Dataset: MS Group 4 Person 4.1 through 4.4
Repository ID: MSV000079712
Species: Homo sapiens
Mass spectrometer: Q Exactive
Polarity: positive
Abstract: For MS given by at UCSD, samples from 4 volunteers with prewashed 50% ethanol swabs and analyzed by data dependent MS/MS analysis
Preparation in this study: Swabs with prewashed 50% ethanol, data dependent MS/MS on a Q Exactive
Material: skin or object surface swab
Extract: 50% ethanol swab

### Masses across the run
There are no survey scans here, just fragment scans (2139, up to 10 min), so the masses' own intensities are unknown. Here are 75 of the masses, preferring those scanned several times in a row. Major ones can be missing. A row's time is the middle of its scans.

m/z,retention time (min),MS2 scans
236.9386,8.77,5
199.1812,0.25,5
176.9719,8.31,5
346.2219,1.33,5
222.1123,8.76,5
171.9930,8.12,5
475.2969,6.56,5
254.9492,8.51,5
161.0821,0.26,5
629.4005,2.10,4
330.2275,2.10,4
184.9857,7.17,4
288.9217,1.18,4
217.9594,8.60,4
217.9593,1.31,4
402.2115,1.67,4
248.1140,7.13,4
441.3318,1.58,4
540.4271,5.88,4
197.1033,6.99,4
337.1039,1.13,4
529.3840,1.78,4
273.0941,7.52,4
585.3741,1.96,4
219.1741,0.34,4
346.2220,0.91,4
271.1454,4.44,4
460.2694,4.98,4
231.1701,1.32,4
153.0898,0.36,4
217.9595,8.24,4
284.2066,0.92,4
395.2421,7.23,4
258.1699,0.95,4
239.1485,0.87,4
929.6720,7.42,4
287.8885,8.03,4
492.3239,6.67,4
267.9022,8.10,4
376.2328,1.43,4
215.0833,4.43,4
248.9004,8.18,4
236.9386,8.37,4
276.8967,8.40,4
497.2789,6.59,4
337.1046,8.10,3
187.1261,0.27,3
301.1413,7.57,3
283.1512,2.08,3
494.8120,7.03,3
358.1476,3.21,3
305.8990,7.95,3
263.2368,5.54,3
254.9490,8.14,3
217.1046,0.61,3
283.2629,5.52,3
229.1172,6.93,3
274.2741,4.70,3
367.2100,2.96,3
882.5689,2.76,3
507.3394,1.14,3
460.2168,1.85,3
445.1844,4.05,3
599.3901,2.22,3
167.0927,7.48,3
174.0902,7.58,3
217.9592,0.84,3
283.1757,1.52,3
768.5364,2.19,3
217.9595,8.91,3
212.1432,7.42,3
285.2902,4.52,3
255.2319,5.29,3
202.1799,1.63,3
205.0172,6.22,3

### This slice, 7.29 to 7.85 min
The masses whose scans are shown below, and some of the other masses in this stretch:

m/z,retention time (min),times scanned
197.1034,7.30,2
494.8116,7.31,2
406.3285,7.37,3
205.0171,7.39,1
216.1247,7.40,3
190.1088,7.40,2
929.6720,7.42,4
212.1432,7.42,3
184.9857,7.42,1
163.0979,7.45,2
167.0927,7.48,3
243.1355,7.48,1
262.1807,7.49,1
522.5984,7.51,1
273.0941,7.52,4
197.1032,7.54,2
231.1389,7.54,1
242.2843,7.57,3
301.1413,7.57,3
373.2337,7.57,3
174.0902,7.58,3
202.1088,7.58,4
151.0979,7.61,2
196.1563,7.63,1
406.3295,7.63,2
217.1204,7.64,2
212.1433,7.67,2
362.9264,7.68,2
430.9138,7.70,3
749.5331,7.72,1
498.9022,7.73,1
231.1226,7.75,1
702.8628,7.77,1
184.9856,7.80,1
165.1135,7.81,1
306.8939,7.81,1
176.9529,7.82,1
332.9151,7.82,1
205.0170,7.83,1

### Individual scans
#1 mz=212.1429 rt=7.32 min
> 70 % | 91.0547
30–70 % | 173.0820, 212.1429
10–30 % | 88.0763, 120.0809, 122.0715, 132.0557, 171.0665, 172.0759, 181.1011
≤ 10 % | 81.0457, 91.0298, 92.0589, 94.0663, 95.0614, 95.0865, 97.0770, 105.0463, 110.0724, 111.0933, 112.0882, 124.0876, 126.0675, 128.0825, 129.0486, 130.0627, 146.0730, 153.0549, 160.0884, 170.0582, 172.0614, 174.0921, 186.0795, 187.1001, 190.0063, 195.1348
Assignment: Likely dibemethine, CN(Cc1ccccc1)Cc1ccccc1 (C15H17N, [M+H]+). Estimated probability 0.76.
Annotated peaks: 91.0547 = C7H7+ benzyl/tropylium; 95.0865 = C7H11+; 120.0809 = C8H10N+ (*N(C)Cc1ccccc1); 181.1011 = C14H13+; 212.1429 = C15H18N+ precursor
Structure candidates for C15H17N [M+H]+, most likely first: 0.76 dibemethine, CN(Cc1ccccc1)Cc1ccccc1; 0.24 something else

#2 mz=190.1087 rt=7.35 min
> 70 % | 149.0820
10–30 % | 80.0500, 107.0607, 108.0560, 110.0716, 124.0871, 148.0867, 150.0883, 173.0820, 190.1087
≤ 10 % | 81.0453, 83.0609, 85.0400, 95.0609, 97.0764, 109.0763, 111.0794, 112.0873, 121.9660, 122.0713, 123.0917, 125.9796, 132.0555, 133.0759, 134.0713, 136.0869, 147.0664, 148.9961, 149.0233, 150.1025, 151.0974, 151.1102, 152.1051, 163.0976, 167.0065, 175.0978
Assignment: Ion formula C9H12N5+; adduct and structure open. Estimated probability 0.97.
Annotated peaks: 80.0500 = C5H6N+; 83.0609 = C4H7N2+; 107.0607 = C6H7N2+; 108.0560 = C5H6N3+; 109.0763 = C6H9N2+; 110.0716 = C5H8N3+; 112.0873 = C5H10N3+; 122.0713 = C6H8N3+; 124.0871 = C6H10N3+; 134.0713 = C7H8N3+; 136.0869 = C7H10N3+; 148.0867 = C8H10N3+; 149.0820 = C7H9N4+; 150.1025 = C8H12N3+; 151.0974 = C7H11N4+; 163.0976 = C8H11N4+; 173.0820 = C9H9N4+; 190.1087 = C9H12N5+ precursor

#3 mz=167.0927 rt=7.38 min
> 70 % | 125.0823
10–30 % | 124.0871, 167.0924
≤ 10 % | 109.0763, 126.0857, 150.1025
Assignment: Likely formula C7H10N4O ([M+H]+, ion C7H11N4O+). Estimated probability 0.95. Likely class: Organonitrogen compounds.
Annotated peaks: 124.0871 = C6H10N3+; 125.0823 = C5H9N4+; 167.0924 = C7H11N4O+ precursor
Structure candidates for C7H10N4O [M+H]+, most likely first: 0.06 CC(=O)Nc1nc(C)nc(C)n1 (in silico); 0.05 CC(=O)Nc1nnc(C)c(C)n1 (in silico); 0.04 N-[6-(methylamino)pyrimidin-4-yl]acetamide, CNc1cc(NC(C)=O)ncn1; 0.85 something else

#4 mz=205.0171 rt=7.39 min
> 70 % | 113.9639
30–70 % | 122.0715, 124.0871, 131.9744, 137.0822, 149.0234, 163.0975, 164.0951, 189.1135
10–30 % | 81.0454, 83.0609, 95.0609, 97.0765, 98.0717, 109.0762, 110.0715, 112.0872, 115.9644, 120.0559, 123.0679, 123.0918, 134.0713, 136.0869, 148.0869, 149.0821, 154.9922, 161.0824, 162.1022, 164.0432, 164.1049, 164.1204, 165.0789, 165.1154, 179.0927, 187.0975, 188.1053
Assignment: Likely iron adduct ion: FeC7H9N4+. This scan alone may not settle the call. Estimated probability 0.75.

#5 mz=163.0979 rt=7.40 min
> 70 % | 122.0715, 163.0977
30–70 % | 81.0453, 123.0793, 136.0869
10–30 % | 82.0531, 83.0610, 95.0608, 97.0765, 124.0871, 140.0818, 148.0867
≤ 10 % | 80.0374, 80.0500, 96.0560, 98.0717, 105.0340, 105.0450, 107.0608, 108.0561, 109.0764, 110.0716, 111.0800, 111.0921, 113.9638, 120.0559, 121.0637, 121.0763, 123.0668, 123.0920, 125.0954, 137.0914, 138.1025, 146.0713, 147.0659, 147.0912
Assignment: Ion formula C8H11N4+; adduct and structure open. Estimated probability 1.00.
Annotated peaks: 81.0453 = C4H5N2+; 83.0610 = C4H7N2+; 95.0608 = C5H7N2+; 97.0765 = C5H9N2+; 98.0717 = C4H8N3+; 107.0608 = C6H7N2+; 109.0764 = C6H9N2+; 110.0716 = C5H8N3+; 120.0559 = C6H6N3+; 121.0763 = C7H9N2+; 122.0715 = C6H8N3+; 123.0668 = C5H7N4+; 123.0793 = C6H9N3+•; 123.0920 = C7H11N2+; 124.0871 = C6H10N3+; 136.0869 = C7H10N3+; 146.0713 = C8H8N3+; 163.0977 = C8H11N4+ precursor

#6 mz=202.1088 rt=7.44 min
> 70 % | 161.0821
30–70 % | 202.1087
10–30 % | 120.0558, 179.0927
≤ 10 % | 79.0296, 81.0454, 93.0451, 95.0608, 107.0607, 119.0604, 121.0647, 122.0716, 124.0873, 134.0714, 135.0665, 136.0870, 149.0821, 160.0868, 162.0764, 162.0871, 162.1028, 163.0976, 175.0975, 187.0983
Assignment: Ion formula C10H12N5+; adduct and structure open. Estimated probability 0.99.
Annotated peaks: 79.0296 = C4H3N2+; 93.0451 = C5H5N2+; 95.0608 = C5H7N2+; 120.0558 = C6H6N3+; 122.0716 = C6H8N3+; 134.0714 = C7H8N3+; 135.0665 = C6H7N4+; 161.0821 = C8H9N4+; 163.0976 = C8H11N4+; 175.0975 = C9H11N4+; 202.1087 = C10H12N5+ precursor

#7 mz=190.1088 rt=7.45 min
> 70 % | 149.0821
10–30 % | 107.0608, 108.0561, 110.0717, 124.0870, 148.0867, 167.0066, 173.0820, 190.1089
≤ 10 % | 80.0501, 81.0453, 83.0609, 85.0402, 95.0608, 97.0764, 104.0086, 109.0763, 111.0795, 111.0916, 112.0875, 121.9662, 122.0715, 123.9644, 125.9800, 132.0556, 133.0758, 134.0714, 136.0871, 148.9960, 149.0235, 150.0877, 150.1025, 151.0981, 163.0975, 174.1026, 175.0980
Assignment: Ion formula C9H12N5+; adduct and structure open. Estimated probability 0.97.
Annotated peaks: 80.0501 = C5H6N+; 107.0608 = C6H7N2+; 108.0561 = C5H6N3+; 109.0763 = C6H9N2+; 110.0717 = C5H8N3+; 122.0715 = C6H8N3+; 124.0870 = C6H10N3+; 133.0758 = C8H9N2+; 134.0714 = C7H8N3+; 148.0867 = C8H10N3+; 149.0821 = C7H9N4+; 150.1025 = C8H12N3+; 151.0981 = C7H11N4+; 163.0975 = C8H11N4+; 173.0820 = C9H9N4+; 190.1089 = C9H12N5+ precursor

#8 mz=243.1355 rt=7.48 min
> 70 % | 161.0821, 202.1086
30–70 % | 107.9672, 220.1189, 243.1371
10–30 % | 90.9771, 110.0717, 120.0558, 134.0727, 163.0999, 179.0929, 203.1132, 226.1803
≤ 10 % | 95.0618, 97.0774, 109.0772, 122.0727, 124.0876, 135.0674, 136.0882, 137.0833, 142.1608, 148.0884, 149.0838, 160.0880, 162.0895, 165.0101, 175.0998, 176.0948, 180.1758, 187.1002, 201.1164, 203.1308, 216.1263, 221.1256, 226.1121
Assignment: Ion formula C12H15N6+; adduct and structure open. Another ion of the same compound would help confirm this. Estimated probability 0.97.
Annotated peaks: 109.0772 = C6H9N2+; 110.0717 = C5H8N3+; 120.0558 = C6H6N3+; 124.0876 = C6H10N3+; 135.0674 = C6H7N4+; 136.0882 = C7H10N3+; 160.0880 = C9H10N3+; 161.0821 = C8H9N4+; 202.1086 = C10H12N5+; 243.1371 = C12H15N6+ precursor

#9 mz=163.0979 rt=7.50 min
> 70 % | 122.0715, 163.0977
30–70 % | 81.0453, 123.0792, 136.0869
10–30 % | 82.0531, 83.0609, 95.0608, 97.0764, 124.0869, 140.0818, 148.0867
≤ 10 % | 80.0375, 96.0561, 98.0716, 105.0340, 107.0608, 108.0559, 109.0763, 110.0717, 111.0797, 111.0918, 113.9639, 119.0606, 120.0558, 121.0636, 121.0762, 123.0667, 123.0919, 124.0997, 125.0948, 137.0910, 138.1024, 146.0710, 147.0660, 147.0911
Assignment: Ion formula C8H11N4+; adduct and structure open. Estimated probability 1.00.
Annotated peaks: 81.0453 = C4H5N2+; 83.0609 = C4H7N2+; 95.0608 = C5H7N2+; 97.0764 = C5H9N2+; 98.0716 = C4H8N3+; 107.0608 = C6H7N2+; 109.0763 = C6H9N2+; 110.0717 = C5H8N3+; 120.0558 = C6H6N3+; 121.0762 = C7H9N2+; 122.0715 = C6H8N3+; 123.0667 = C5H7N4+; 123.0792 = C6H9N3+•; 123.0919 = C7H11N2+; 124.0869 = C6H10N3+; 136.0869 = C7H10N3+; 146.0710 = C8H8N3+; 163.0977 = C8H11N4+ precursor

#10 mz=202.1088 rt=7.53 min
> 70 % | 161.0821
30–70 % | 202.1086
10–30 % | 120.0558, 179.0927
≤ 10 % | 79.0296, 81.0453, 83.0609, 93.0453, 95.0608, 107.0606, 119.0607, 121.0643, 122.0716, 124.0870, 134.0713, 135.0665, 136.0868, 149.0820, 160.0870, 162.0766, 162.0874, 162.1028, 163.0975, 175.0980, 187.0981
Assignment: Ion formula C10H12N5+; adduct and structure open. Estimated probability 0.99.
Annotated peaks: 79.0296 = C4H3N2+; 93.0453 = C5H5N2+; 120.0558 = C6H6N3+; 122.0716 = C6H8N3+; 134.0713 = C7H8N3+; 135.0665 = C6H7N4+; 136.0868 = C7H10N3+; 161.0821 = C8H9N4+; 163.0975 = C8H11N4+; 175.0980 = C9H11N4+; 202.1086 = C10H12N5+ precursor

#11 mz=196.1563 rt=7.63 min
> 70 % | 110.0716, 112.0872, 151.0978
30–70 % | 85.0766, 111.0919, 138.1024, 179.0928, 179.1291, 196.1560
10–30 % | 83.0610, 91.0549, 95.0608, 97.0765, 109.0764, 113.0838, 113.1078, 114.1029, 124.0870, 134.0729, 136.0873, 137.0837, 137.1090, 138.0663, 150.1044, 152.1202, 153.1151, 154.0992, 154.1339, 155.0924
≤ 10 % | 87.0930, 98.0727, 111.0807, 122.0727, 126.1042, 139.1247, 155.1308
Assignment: Tentative composition C9H18N5+. Estimated probability 0.88.
Annotated peaks: 83.0610 = C4H7N2+; 85.0766 = C4H9N2+; 95.0608 = C5H7N2+; 97.0765 = C5H9N2+; 109.0764 = C6H9N2+; 110.0716 = C5H8N3+; 111.0919 = C6H11N2+; 112.0872 = C5H10N3+; 113.1078 = C6H13N2+; 114.1029 = C5H12N3+; 124.0870 = C6H10N3+; 136.0873 = C7H10N3+; 138.1024 = C7H12N3+; 151.0978 = C7H11N4+; 154.1339 = C8H16N3+; 179.1291 = C9H15N4+; 196.1560 = C9H18N5+ precursor

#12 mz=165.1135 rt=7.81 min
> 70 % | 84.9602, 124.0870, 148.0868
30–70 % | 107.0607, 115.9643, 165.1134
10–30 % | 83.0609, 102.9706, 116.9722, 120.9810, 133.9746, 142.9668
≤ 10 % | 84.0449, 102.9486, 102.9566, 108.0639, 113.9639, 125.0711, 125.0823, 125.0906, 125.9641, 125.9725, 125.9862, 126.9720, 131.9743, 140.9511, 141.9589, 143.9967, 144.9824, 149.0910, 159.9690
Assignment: Tentative composition C8H13N4+. Estimated probability 0.67.
Annotated peaks: 83.0609 = C4H7N2+; 107.0607 = C6H7N2+; 124.0870 = C6H10N3+; 125.0823 = C5H9N4+; 148.0868 = C8H10N3+; 165.1134 = C8H13N4+ precursor

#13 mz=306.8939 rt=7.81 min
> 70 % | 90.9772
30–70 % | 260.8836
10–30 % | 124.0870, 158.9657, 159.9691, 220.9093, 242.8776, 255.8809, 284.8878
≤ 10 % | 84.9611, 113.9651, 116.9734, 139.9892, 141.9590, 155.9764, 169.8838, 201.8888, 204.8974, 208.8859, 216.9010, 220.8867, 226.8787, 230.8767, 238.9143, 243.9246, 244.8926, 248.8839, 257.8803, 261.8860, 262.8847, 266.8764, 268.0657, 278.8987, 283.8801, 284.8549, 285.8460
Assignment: Reads as inorganic or metal-containing ion. Estimated probability 0.80.

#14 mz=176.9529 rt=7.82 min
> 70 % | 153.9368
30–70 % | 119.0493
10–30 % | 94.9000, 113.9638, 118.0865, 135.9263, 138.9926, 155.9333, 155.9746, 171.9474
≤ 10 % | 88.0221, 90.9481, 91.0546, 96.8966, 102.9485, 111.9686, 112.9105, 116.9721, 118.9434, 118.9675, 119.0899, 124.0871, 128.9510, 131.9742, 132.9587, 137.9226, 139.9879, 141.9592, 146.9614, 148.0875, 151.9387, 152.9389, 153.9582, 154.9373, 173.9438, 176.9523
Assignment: Reads as inorganic or metal-containing ion. Estimated probability 0.80.

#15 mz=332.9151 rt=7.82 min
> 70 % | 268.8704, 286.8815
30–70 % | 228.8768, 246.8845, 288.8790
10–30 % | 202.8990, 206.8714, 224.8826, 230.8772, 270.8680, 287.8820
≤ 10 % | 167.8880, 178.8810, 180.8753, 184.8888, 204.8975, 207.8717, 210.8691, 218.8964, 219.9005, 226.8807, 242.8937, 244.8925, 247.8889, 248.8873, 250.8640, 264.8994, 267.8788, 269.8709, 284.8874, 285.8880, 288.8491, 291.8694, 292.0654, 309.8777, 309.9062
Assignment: Reads as inorganic or metal-containing ion. Estimated probability 0.80.

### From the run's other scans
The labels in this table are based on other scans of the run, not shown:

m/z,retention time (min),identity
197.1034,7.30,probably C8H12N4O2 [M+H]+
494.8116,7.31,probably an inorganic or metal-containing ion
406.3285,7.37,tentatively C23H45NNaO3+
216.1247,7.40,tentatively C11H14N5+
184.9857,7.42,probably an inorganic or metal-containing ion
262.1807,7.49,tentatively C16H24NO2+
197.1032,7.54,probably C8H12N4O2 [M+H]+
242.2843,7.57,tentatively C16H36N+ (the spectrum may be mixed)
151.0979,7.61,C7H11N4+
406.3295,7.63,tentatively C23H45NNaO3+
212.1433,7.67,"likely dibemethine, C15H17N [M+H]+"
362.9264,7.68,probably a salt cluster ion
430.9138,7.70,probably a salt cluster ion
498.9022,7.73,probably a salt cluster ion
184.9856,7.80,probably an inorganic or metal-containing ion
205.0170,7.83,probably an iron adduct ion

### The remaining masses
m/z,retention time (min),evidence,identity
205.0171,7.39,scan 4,probably an iron adduct ion
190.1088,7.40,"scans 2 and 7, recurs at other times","C9H12N5+ (perhaps background, or a peak's tail)"
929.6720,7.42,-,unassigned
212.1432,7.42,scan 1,"likely dibemethine, C15H17N [M+H]+"
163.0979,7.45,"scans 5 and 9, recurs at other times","C8H11N4+ (perhaps background, or a peak's tail)"
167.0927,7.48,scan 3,probably C7H10N4O [M+H]+
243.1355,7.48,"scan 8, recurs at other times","probably C12H15N6+ (perhaps background, or a peak's tail)"
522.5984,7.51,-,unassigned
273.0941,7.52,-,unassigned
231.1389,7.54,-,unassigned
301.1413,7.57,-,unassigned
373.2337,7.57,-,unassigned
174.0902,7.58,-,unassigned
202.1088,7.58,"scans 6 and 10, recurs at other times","C10H12N5+ (perhaps background, or a peak's tail)"
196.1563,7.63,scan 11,tentatively C9H18N5+
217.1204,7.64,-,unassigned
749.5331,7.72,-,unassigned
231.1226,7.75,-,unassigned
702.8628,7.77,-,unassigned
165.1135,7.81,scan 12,tentatively C8H13N4+
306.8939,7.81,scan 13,probably an inorganic or metal-containing ion
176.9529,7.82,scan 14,probably an inorganic or metal-containing ion
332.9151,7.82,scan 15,probably an inorganic or metal-containing ion